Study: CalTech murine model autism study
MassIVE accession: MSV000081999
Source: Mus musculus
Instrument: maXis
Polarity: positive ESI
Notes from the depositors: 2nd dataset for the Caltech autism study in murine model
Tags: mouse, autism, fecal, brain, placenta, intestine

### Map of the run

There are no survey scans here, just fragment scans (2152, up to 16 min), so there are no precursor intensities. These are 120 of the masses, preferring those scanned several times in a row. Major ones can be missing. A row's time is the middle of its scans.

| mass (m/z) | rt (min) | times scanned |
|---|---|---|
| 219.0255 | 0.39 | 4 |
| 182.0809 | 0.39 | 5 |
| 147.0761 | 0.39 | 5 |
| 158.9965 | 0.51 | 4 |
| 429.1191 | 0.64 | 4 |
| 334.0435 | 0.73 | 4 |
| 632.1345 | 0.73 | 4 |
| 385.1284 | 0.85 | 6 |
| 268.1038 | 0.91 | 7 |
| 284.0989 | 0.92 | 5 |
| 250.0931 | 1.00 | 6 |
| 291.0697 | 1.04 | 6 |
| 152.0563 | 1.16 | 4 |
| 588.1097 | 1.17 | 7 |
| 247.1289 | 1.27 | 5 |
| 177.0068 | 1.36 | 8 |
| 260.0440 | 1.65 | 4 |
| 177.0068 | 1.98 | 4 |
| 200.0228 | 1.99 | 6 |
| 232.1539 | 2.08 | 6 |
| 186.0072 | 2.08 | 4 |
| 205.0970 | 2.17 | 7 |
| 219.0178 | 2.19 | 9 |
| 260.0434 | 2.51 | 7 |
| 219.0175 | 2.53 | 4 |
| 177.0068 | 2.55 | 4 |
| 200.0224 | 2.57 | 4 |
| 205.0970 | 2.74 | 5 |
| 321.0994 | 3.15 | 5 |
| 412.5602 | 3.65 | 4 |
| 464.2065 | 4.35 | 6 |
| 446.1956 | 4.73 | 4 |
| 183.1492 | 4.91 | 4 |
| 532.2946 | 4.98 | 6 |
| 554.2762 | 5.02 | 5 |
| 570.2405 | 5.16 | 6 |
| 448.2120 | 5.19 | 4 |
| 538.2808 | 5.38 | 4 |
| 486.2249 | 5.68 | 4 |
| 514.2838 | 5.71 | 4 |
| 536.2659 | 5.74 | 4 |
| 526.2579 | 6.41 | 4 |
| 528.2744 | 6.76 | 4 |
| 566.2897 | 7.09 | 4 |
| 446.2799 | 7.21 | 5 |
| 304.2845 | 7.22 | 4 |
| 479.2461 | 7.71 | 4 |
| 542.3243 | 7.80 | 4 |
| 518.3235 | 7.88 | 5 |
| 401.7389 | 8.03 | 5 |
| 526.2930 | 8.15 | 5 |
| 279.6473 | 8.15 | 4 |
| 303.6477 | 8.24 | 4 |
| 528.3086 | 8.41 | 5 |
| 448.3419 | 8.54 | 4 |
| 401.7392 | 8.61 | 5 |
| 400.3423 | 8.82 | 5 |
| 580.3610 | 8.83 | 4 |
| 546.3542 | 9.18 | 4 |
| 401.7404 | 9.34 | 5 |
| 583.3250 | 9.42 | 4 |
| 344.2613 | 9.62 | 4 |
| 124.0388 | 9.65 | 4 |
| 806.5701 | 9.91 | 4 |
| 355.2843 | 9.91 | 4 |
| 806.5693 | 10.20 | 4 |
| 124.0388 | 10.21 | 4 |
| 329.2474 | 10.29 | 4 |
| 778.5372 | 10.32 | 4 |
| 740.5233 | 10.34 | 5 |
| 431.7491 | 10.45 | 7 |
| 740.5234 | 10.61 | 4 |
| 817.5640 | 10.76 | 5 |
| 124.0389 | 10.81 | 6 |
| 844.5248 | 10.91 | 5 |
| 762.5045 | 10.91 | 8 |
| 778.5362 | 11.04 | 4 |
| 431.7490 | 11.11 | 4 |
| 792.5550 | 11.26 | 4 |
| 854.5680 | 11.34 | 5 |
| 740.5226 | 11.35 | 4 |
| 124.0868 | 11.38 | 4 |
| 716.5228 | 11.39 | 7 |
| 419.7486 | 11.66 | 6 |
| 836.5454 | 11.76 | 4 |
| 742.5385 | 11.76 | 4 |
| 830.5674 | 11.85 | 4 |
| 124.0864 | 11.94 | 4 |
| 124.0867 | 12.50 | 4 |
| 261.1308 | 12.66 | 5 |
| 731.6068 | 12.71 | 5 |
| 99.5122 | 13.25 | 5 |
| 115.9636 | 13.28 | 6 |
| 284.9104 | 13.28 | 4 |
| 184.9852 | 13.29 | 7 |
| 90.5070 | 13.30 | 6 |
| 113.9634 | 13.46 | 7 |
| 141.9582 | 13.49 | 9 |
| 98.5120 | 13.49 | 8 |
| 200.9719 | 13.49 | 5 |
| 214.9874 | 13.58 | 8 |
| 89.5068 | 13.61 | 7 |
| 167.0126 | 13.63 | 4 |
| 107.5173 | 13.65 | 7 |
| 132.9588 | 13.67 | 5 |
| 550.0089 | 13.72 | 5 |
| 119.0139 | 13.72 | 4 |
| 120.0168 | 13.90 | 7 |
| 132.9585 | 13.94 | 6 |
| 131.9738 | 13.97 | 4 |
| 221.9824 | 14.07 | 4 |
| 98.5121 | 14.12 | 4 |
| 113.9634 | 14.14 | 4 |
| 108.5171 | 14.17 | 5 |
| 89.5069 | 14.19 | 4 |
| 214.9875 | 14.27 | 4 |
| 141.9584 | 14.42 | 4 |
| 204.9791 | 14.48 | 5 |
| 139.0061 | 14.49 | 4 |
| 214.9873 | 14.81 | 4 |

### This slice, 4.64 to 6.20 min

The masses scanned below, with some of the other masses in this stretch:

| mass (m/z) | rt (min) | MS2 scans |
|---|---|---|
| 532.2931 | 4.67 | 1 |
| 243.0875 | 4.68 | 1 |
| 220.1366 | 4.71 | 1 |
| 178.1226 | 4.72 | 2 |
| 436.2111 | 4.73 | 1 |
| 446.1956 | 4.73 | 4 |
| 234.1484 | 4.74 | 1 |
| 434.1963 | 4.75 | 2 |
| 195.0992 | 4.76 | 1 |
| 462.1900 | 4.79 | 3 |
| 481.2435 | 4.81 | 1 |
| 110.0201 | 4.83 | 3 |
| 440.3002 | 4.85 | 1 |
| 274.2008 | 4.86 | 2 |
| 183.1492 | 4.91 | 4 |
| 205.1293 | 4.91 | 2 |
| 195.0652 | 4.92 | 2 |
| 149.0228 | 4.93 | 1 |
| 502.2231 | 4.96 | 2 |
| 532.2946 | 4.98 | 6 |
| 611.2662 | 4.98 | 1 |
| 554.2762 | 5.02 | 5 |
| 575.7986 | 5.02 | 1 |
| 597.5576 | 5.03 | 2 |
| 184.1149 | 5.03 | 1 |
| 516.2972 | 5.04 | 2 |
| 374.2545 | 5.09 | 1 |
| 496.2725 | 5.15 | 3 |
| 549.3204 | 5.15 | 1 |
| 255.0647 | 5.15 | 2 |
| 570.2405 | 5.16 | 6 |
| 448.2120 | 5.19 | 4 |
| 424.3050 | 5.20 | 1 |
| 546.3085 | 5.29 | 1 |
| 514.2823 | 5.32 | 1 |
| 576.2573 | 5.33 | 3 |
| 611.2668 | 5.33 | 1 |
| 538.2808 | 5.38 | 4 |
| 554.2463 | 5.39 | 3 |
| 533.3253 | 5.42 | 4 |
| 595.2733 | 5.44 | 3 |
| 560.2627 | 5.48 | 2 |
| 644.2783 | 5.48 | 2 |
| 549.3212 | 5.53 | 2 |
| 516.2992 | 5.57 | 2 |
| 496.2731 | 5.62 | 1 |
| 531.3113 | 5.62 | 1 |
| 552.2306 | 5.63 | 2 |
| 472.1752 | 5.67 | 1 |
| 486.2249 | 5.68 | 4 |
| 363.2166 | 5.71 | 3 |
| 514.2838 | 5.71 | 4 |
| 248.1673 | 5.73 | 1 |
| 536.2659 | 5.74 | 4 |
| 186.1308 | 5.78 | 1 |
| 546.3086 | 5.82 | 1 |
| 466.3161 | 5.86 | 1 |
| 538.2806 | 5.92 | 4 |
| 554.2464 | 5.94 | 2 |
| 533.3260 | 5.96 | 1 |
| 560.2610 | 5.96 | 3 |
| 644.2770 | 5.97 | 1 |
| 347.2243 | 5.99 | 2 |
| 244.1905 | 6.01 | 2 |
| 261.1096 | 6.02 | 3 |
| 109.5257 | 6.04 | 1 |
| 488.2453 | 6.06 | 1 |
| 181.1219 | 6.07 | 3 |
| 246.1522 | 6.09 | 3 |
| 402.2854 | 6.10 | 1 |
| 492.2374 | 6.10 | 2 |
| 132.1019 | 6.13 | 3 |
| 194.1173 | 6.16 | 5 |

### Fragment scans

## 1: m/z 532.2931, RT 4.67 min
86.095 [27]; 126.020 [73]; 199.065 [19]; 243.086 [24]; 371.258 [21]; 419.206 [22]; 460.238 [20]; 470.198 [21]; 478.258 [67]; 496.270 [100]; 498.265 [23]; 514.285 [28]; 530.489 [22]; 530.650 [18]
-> Tentative composition C26H46NO8S+.

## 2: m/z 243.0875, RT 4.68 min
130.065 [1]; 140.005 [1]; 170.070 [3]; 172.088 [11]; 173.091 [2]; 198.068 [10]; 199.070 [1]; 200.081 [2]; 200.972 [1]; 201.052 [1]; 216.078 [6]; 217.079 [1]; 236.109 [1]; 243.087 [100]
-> [M+H]+ of C12H10N4O2; best candidate, uncertain: lumichrome, Cc1cc2nc3[nH]c(=O)[nH]c(=O)c3nc2cc1C.

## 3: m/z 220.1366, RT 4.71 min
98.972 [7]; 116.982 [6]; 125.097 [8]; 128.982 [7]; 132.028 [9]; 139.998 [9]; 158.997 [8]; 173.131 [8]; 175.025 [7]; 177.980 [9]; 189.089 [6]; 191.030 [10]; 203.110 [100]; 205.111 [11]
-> Candidate ion formulas, none certain: C10H22NO2S+, score 0.13. Losses from the precursor: NH3 to 203.110.

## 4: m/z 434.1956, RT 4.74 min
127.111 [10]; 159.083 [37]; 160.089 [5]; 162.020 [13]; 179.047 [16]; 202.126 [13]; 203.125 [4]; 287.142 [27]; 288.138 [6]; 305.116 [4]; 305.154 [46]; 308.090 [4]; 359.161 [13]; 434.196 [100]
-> Ion C18H32N3O7S+, likely [M+H]+ of C18H31N3O7S; structure open. Confidence 0.94. Likely class: Carboxylic acids and derivatives.
Ranked candidates for C18H31N3O7S [M+H]+:
- 0.19 CCCCCC(=O)CCSCC(NC(=O)CCC(N)C(=O)O)C(=O)NCC(=O)O (in silico)
- 0.81 something else
Assigned peaks:
- 127.111 C8H15O+
- 159.083 C8H15OS+
- 202.126 C10H20NOS+
- 287.142 C13H23N2O3S+
- 288.138 C12H22N3O3S+
- 305.116 C12H21N2O5S+
- 305.154 C13H25N2O4S+
- 308.090 C10H18N3O6S+
- 359.161 C16H27N2O5S+ (loss of C2H5NO2)
- 434.196 C18H32N3O7S+ precursor

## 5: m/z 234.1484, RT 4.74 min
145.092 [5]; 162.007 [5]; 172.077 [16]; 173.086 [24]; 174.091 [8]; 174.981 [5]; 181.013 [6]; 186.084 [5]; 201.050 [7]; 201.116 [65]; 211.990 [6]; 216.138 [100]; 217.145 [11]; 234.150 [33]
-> Tentative composition C14H20NO2+. The call may need more than this one scan. Confidence 0.74.
Assigned peaks:
- 201.116 C13H15NO+•
- 216.138 C14H18NO+ (loss of H2O)
- 217.145 C14H19NO+•
- 234.150 C14H20NO2+ precursor

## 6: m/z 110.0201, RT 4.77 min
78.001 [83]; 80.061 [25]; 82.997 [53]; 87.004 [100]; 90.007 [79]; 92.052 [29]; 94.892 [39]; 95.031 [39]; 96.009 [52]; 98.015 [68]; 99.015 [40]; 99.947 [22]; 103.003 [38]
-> No confident match or formula.

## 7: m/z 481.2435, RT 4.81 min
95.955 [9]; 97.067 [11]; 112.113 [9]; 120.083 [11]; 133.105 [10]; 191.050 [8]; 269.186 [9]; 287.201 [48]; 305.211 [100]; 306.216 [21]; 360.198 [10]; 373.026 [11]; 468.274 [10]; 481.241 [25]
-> Losses from the precursor: C6H8O6 to 305.211.

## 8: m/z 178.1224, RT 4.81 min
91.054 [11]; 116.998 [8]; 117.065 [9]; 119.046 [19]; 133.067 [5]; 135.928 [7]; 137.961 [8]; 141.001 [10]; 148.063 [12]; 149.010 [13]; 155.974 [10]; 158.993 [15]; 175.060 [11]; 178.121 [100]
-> Tentative composition C11H16NO+.

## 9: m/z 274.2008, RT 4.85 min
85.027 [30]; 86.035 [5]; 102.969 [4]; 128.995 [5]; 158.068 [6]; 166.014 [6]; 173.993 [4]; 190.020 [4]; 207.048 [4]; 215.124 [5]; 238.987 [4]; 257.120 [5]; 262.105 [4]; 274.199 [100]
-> Composition C14H28NO4+; not identified further.

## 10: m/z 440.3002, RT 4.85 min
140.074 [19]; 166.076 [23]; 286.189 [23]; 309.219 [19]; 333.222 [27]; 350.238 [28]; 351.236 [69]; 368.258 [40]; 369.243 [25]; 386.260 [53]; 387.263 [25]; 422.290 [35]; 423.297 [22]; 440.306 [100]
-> Losses from the precursor: H2O to 422.290.

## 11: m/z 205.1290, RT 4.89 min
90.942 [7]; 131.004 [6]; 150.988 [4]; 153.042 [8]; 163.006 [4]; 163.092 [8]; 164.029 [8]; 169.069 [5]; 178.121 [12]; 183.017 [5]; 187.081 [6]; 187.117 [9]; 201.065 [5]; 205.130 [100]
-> Losses from the precursor: H2O to 187.117.

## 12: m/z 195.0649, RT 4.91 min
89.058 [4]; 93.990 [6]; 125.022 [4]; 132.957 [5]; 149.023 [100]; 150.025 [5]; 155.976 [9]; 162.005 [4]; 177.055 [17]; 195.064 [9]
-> Ion C10H11O4+, likely [M+H]+ of C10H10O4; structure open. Confidence 0.95.
Ranked candidates for C10H10O4 [M+H]+:
- 0.32 Monoethyl phthalate, CCOC(=O)c1ccccc1C(=O)O
- 0.68 something else
Assigned peaks:
- 125.022 C6H5O3+ (loss of C4H6O)
- 149.023 C8H5O3+ (loss of C2H6O)
- 177.055 C10H9O3+ (loss of H2O)
- 195.064 C10H11O4+ precursor

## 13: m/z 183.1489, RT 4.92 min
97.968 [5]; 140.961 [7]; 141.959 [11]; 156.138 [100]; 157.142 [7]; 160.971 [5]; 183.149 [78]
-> Ion C10H19N2O+, likely [M+H]+ of C10H18N2O; structure open. A better scan would help confirm this. Confidence 0.92.
Assigned peaks:
- 156.138 C9H18NO+ (loss of HCN)
- 183.149 C10H19N2O+ precursor

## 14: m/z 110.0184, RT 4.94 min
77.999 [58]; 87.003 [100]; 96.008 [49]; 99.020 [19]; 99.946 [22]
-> Reads as inorganic or metal-containing ion. A better scan would help confirm this. Confidence 0.75.

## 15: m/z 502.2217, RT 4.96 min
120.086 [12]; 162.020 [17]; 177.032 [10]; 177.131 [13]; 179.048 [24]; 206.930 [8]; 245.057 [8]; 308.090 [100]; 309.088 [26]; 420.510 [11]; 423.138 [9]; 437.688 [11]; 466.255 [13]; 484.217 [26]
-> Unassigned.

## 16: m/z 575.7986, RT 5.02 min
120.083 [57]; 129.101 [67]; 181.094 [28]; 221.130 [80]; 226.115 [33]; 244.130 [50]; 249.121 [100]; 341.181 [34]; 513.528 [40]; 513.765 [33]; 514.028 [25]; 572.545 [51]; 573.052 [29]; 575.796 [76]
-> Unassigned.

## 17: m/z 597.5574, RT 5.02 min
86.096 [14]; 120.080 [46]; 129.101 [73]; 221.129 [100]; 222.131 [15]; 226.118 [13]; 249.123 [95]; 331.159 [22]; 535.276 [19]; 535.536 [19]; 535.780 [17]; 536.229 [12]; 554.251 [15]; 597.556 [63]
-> Candidate ion formulas, none certain: C36H73N2O4+, score 0.26.

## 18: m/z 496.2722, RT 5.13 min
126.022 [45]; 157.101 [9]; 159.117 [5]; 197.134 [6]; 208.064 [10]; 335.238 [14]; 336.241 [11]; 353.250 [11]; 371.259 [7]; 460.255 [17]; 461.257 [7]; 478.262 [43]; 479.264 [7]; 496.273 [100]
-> Composition C26H42NO6S+; not identified further. Confidence 1.00.
Assigned peaks:
- 126.022 C2H8NO3S+
- 157.101 C12H13+
- 159.117 C12H15+
- 208.064 C7H14NO4S+
- 353.250 C21H37O2S+
- 478.262 C26H40NO5S+ (loss of H2O)
- 496.273 C26H42NO6S+ precursor

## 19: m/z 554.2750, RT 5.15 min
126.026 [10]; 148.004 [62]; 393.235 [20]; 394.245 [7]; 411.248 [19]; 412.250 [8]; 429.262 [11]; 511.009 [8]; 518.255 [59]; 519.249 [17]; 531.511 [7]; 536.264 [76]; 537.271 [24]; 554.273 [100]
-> Ion C26H45NNaO8S+, likely [M+Na]+ of C26H45NO8S; structure open. Confidence 0.96. Likely class: Steroids and steroid derivatives.
Assigned peaks:
- 394.245 C18H36NO8+
- 536.264 C26H43NNaO7S+ (loss of H2O)
- 537.271 C26H44NNaO7S+•
- 554.273 C26H45NNaO8S+ precursor

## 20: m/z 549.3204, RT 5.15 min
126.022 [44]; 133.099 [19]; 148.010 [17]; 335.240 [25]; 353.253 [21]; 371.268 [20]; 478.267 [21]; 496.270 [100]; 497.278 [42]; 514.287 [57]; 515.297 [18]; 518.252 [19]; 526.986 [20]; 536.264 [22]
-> Tentative composition C26H49N2O8S+. Confidence 0.62. Likely class: Steroids and steroid derivatives.
Ranked candidates for C26H45NO8S [M+NH4]+:
- 0.21 CC(CCC(=O)NCCS(=O)(=O)O)C1CCC2(O)C3C(O)CC4CC(O)CC(O)C4(C)C3CCC12C
- 0.06 CC(CCC(=O)NCCS(=O)(=O)O)C1CCC2C3C(O)CC4C(O)C(O)CCC4(C)C3CC(O)C12C
- 0.06 CC(CC(O)C(=O)NCCS(=O)(=O)O)C1CCC2C3C(O)CC4CC(O)CCC4(C)C3CC(O)C12C
- 0.67 something else
Assigned peaks:
- 126.022 C2H8NO3S+
- 148.010 C7H4N2S+•
- 335.240 C21H35OS+
- 371.268 C23H35N2O2+
- 496.270 C26H42NO6S+ (loss of 2 H2O + NH3)
- 497.278 C26H43NO6S+•

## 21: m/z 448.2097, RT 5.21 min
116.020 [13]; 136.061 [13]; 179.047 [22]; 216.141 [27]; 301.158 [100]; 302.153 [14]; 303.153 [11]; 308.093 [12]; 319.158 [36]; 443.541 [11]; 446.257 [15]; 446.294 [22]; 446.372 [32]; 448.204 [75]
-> Losses from the precursor: C6H10O4 to 302.153.

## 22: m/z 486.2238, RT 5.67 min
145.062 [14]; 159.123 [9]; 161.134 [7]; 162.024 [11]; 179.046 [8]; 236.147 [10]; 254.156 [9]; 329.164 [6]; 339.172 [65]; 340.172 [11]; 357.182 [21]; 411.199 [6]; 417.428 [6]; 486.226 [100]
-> Losses from the precursor: C5H7NO3 to 357.182.

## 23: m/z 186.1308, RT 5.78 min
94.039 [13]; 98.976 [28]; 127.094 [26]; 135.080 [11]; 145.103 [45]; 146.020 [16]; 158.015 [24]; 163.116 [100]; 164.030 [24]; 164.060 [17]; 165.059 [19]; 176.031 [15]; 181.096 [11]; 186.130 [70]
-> Unassigned.

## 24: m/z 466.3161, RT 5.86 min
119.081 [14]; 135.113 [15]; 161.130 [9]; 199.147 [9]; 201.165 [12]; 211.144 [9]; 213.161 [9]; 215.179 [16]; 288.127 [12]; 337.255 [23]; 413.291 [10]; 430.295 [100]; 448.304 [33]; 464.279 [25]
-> Composition C26H44NO6+; not identified further. Confidence 1.00. Likely class: Steroids and steroid derivatives.
Assigned peaks:
- 199.147 C15H19+
- 215.179 C16H23+
- 413.291 C23H41O6+ (loss of C3H3N)
- 430.295 C26H40NO4+ (loss of 2 H2O)
- 448.304 C26H42NO5+ (loss of H2O)

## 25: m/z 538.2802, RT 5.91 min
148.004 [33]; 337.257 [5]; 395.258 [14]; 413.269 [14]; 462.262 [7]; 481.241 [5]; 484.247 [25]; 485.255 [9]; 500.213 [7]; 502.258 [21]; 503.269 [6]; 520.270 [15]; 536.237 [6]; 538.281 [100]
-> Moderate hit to Taurocholic acid, CC(CCC(=O)NCCS(=O)(=O)O)C1CCC2C3C(O)CC4CC(O)CCC4(C)C3CC(O)C12C; C26H45NO7S as [M+Na]+. The formula is firmer than the structure. The isomer CC(CCC(=O)NCCS(=O)(=O)O)C1C(O)CC2C3C(O)CC4CC(O)CCC4(C)C3CCC21C fits about as well. Class: Steroids and steroid derivatives.
Assigned peaks:
- 395.258 C21H40NaO3S+
- 462.262 C24H41NNaO4S+ (loss of C2H4O3)
- 520.270 C26H43NNaO6S+ (loss of H2O)
- 538.281 C26H45NNaO7S+ precursor

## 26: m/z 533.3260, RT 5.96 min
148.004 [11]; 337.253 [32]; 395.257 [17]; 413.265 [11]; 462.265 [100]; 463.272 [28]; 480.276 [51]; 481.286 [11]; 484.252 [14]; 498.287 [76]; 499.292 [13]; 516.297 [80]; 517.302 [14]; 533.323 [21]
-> Appears at about the same time as scan 25, and the two masses fit one molecule, C26H45NO7S, as [M+Na]+ there and [M+NH4]+ here. [M+NH4]+ of C26H45NO7S; probably Taurocholic acid, CC(CCC(=O)NCCS(=O)(=O)O)C1CCC2C3C(O)CC4CC(O)CCC4(C)C3CC(O)C12C or a near isomer. Confidence 0.81. Likely class: Steroids and steroid derivatives.
Ranked candidates for C26H45NO7S [M+NH4]+:
- 0.29 Taurocholic acid, CC(CCC(=O)NCCS(=O)(=O)O)C1CCC2C3C(O)CC4CC(O)CCC4(C)C3CC(O)C12C
- 0.09 CC(CCC(=O)NCCS(=O)(=O)O)C1CCC2C3(O)CCC4CC(O)CCC4(C)C3CC(O)C12C
- 0.05 CC(CCC(=O)NCCS(=O)(=O)O)C1CCC2C3C(O)CC4CC(O)CCC4(C)C3(O)CCC12C
- 0.05 CC1CC(O)CC2CC(O)C3C(CC(O)C4(C)C(C(C)CCC(=O)NCCS(=O)(=O)O)CCC34)C12
- 0.04 CC(CCC(=O)NCCS(=O)(=O)O)C1C(O)CC2C3C(O)CC4CC(O)CCC4(C)C3CCC21C
- 0.48 something else
Assigned peaks:
- 395.257 C18H39N2O5S+
- 462.265 C26H40NO4S+
- 463.272 C23H43O7S+ (loss of C3H6N2)
- 480.276 C26H42NO5S+ (loss of 2 H2O + NH3)
- 481.286 C26H43NO5S+•
- 498.287 C26H44NO6S+ (loss of H2O + NH3)
- 516.297 C26H46NO7S+ (loss of NH3)
- 533.323 C26H49N2O7S+ precursor

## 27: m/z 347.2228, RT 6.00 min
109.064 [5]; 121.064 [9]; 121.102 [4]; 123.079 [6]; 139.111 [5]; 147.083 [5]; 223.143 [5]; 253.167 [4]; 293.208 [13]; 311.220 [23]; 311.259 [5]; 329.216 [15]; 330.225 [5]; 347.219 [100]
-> Tentative composition C21H31O4+.

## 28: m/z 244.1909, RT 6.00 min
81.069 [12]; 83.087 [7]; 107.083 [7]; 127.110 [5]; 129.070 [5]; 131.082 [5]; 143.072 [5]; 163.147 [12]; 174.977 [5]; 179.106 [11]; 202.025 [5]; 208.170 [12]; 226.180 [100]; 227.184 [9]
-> Ion C13H26NO3+, likely [M+H]+ of C13H25NO3; structure open. Confidence 0.98.
Ranked candidates for C13H25NO3 [M+H]+:
- 0.42 N-Undecanoylglycine, CCCCCCCCCCC(=O)NCC(=O)O
- 0.58 something else
Assigned peaks:
- 81.069 C6H9+
- 129.070 C10H9+
- 163.147 C12H19+
- 208.170 C13H22NO+ (loss of 2 H2O)
- 226.180 C13H24NO2+ (loss of H2O)

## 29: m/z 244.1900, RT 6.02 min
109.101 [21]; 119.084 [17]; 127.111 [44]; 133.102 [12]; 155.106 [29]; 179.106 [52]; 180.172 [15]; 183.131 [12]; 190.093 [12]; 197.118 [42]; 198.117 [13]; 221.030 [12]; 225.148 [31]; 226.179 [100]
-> Ion C13H26NO3+, likely [M+H]+ of C13H25NO3; structure open. Some main peaks are unassigned, so the spectrum may be mixed.

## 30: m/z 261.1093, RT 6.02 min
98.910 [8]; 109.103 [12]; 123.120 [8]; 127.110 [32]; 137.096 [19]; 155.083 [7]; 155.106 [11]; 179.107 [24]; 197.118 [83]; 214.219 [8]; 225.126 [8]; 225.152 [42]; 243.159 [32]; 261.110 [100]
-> Tentative composition C13H18NaO4+. Confidence 0.59.
Assigned peaks:
- 127.110 C8H15O+
- 137.096 C9H13O+
- 155.106 C9H15O2+
- 179.107 C11H15O2+ (loss of C2H3NaO2)
- 197.118 C11H17O3+ (loss of C2HNaO)
- 261.110 C13H18NaO4+ precursor

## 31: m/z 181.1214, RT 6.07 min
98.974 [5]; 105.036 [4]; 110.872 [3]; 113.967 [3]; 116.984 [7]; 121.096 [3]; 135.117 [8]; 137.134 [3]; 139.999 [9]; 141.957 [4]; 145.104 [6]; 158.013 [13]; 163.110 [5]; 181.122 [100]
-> Tentative composition C11H17O2+.

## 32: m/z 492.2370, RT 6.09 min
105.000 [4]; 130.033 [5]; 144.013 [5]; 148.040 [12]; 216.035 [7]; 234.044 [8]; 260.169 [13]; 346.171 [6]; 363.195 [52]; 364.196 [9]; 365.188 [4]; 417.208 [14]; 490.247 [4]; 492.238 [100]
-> Ion C21H38N3O8S+, likely [M+H]+ of C21H37N3O8S; structure open. Confidence 0.88. Likely class: Carboxylic acids and derivatives. A better scan would help confirm this.
Assigned peaks:
- 105.000 C3H5O2S+
- 130.033 C5H8NOS+
- 216.035 C11H8N2OS+•
- 234.044 C8H12NO5S+
- 260.169 C13H26NO2S+
- 363.195 C16H31N2O5S+
- 365.188 C19H29N2O3S+
- 417.208 C18H31N3O8+•
- 492.238 C21H38N3O8S+ precursor

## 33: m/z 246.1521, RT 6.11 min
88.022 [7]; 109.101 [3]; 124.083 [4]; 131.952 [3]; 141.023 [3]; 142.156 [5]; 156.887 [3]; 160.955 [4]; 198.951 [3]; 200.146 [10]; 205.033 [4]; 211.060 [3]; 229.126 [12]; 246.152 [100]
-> Ion C12H24NO2S+, likely [M+H]+ of C12H23NO2S; structure open.

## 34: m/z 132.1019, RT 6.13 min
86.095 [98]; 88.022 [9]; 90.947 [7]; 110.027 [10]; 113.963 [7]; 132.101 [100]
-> Ion C6H14NO2+, likely [M+H]+ of C6H13NO2; structure open. Confidence 0.96. Likely class: Carboxylic acids and derivatives.
Assigned peaks:
- 86.095 C5H12N+ (loss of CH2O2)
- 132.101 C6H14NO2+ precursor

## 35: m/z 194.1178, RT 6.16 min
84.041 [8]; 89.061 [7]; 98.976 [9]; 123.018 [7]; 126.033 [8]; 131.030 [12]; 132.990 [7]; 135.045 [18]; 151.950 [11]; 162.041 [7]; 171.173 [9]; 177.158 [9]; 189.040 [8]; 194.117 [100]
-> Tentative composition C11H16NO2+.

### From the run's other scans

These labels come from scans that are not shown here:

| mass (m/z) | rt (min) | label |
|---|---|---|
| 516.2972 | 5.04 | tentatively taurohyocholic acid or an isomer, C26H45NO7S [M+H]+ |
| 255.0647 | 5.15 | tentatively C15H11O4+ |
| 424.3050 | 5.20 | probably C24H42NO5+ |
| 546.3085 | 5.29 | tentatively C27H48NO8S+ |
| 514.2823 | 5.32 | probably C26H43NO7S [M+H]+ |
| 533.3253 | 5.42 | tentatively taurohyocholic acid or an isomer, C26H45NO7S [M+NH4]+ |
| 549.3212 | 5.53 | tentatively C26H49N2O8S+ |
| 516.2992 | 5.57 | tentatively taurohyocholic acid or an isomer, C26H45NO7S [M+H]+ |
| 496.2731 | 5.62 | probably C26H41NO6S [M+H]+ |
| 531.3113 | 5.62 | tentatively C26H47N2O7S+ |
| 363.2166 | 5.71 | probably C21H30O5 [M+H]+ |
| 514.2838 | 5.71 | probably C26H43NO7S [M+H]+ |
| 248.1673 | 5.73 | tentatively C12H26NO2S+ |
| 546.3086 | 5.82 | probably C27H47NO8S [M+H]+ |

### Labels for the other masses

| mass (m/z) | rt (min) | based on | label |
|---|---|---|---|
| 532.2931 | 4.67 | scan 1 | tentatively C26H46NO8S+ |
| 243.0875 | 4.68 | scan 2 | tentatively lumichrome, C12H10N4O2 [M+H]+ |
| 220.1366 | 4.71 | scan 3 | unknown |
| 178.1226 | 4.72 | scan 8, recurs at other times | tentatively C11H16NO+ (perhaps background, or a peak's tail) |
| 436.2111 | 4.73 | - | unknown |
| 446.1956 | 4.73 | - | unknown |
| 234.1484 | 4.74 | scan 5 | tentatively C14H20NO2+ |
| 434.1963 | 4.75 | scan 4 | probably C18H31N3O7S [M+H]+ |
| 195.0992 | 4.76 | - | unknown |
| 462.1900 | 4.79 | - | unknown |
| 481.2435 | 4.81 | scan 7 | unknown |
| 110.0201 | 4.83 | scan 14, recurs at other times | probably an inorganic or metal-containing ion (perhaps background, or a peak's tail) |
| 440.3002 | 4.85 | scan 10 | unknown |
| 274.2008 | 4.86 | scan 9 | probably C14H28NO4+ |
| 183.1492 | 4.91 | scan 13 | probably C10H18N2O [M+H]+ |
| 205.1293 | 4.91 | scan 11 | unknown |
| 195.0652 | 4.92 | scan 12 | probably C10H10O4 [M+H]+ |
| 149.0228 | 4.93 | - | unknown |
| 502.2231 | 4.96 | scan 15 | unknown |
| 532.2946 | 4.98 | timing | probably [M+H]+ of the molecule that gives 554.2762 (C26H45NO8S) |
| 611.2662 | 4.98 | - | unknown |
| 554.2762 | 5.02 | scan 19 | probably C26H45NO8S [M+Na]+ |
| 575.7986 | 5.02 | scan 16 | unknown |
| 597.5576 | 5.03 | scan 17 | unknown |
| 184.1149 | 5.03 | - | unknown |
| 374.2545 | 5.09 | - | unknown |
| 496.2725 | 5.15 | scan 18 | C26H42NO6S+ |
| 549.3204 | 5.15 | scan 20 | tentatively C26H49N2O8S+ |
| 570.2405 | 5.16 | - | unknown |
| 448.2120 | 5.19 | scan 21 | unknown |
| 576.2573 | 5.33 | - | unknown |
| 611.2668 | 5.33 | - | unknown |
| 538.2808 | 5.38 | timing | probably [M+Na]+ of the molecule that gives 533.3253 (tentatively taurohyocholic acid or an isomer) |
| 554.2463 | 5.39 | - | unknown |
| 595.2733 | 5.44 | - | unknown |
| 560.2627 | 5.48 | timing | probably [M+2Na-H]+ of the molecule that gives 533.3253 (tentatively taurohyocholic acid or an isomer) |
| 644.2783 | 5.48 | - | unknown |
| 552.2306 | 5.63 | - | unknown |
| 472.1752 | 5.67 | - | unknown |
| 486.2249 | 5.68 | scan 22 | unknown |
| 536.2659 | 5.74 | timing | probably [M+Na]+ of the molecule that gives 514.2838 (C26H43NO7S) |
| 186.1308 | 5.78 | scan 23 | unknown |
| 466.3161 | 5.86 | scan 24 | C26H44NO6+ |
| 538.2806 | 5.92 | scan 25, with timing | probably [M+Na]+ of the molecule that gives 533.3260 (likely Taurocholic acid or an isomer) |
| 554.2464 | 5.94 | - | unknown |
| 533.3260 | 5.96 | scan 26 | likely Taurocholic acid or an isomer, C26H45NO7S [M+NH4]+ |
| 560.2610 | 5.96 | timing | probably [M+2Na-H]+ of the molecule that gives 533.3260 (likely Taurocholic acid or an isomer) |
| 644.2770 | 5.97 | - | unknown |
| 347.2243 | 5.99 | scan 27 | tentatively C21H31O4+ |
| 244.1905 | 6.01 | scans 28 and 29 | probably C13H25NO3 [M+H]+ |
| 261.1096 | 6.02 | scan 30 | tentatively C13H18NaO4+ |
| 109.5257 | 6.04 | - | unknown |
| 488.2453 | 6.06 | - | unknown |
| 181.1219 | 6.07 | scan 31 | tentatively C11H17O2+ |
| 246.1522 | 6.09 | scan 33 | probably C12H23NO2S [M+H]+ |
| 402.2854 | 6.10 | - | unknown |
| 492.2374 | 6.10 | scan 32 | probably C21H37N3O8S [M+H]+ |
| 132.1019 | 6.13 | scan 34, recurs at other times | probably C6H13NO2 [M+H]+ (perhaps background, or a peak's tail) |
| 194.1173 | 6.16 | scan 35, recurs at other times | tentatively C11H16NO2+ (perhaps background, or a peak's tail) |

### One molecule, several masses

- At 5.02 min, 2 masses probably come from one molecule, C26H45NO8S: 554.2762 [M+Na]+ and 532.2946 [M+H]+.
- At 5.42 min, 3 masses probably come from one molecule, tentatively taurohyocholic acid or an isomer (C26H45NO7S): 533.3253 [M+NH4]+, 538.2808 [M+Na]+ and 560.2627 [M+2Na-H]+.
- At 5.71 min, 2 masses probably come from one molecule, C26H43NO7S: 514.2838 [M+H]+ and 536.2659 [M+Na]+.
- At 5.96 min, 3 masses probably come from one molecule, likely Taurocholic acid or an isomer (C26H45NO7S): 533.3260 [M+NH4]+, 538.2806 [M+Na]+ and 560.2610 [M+2Na-H]+.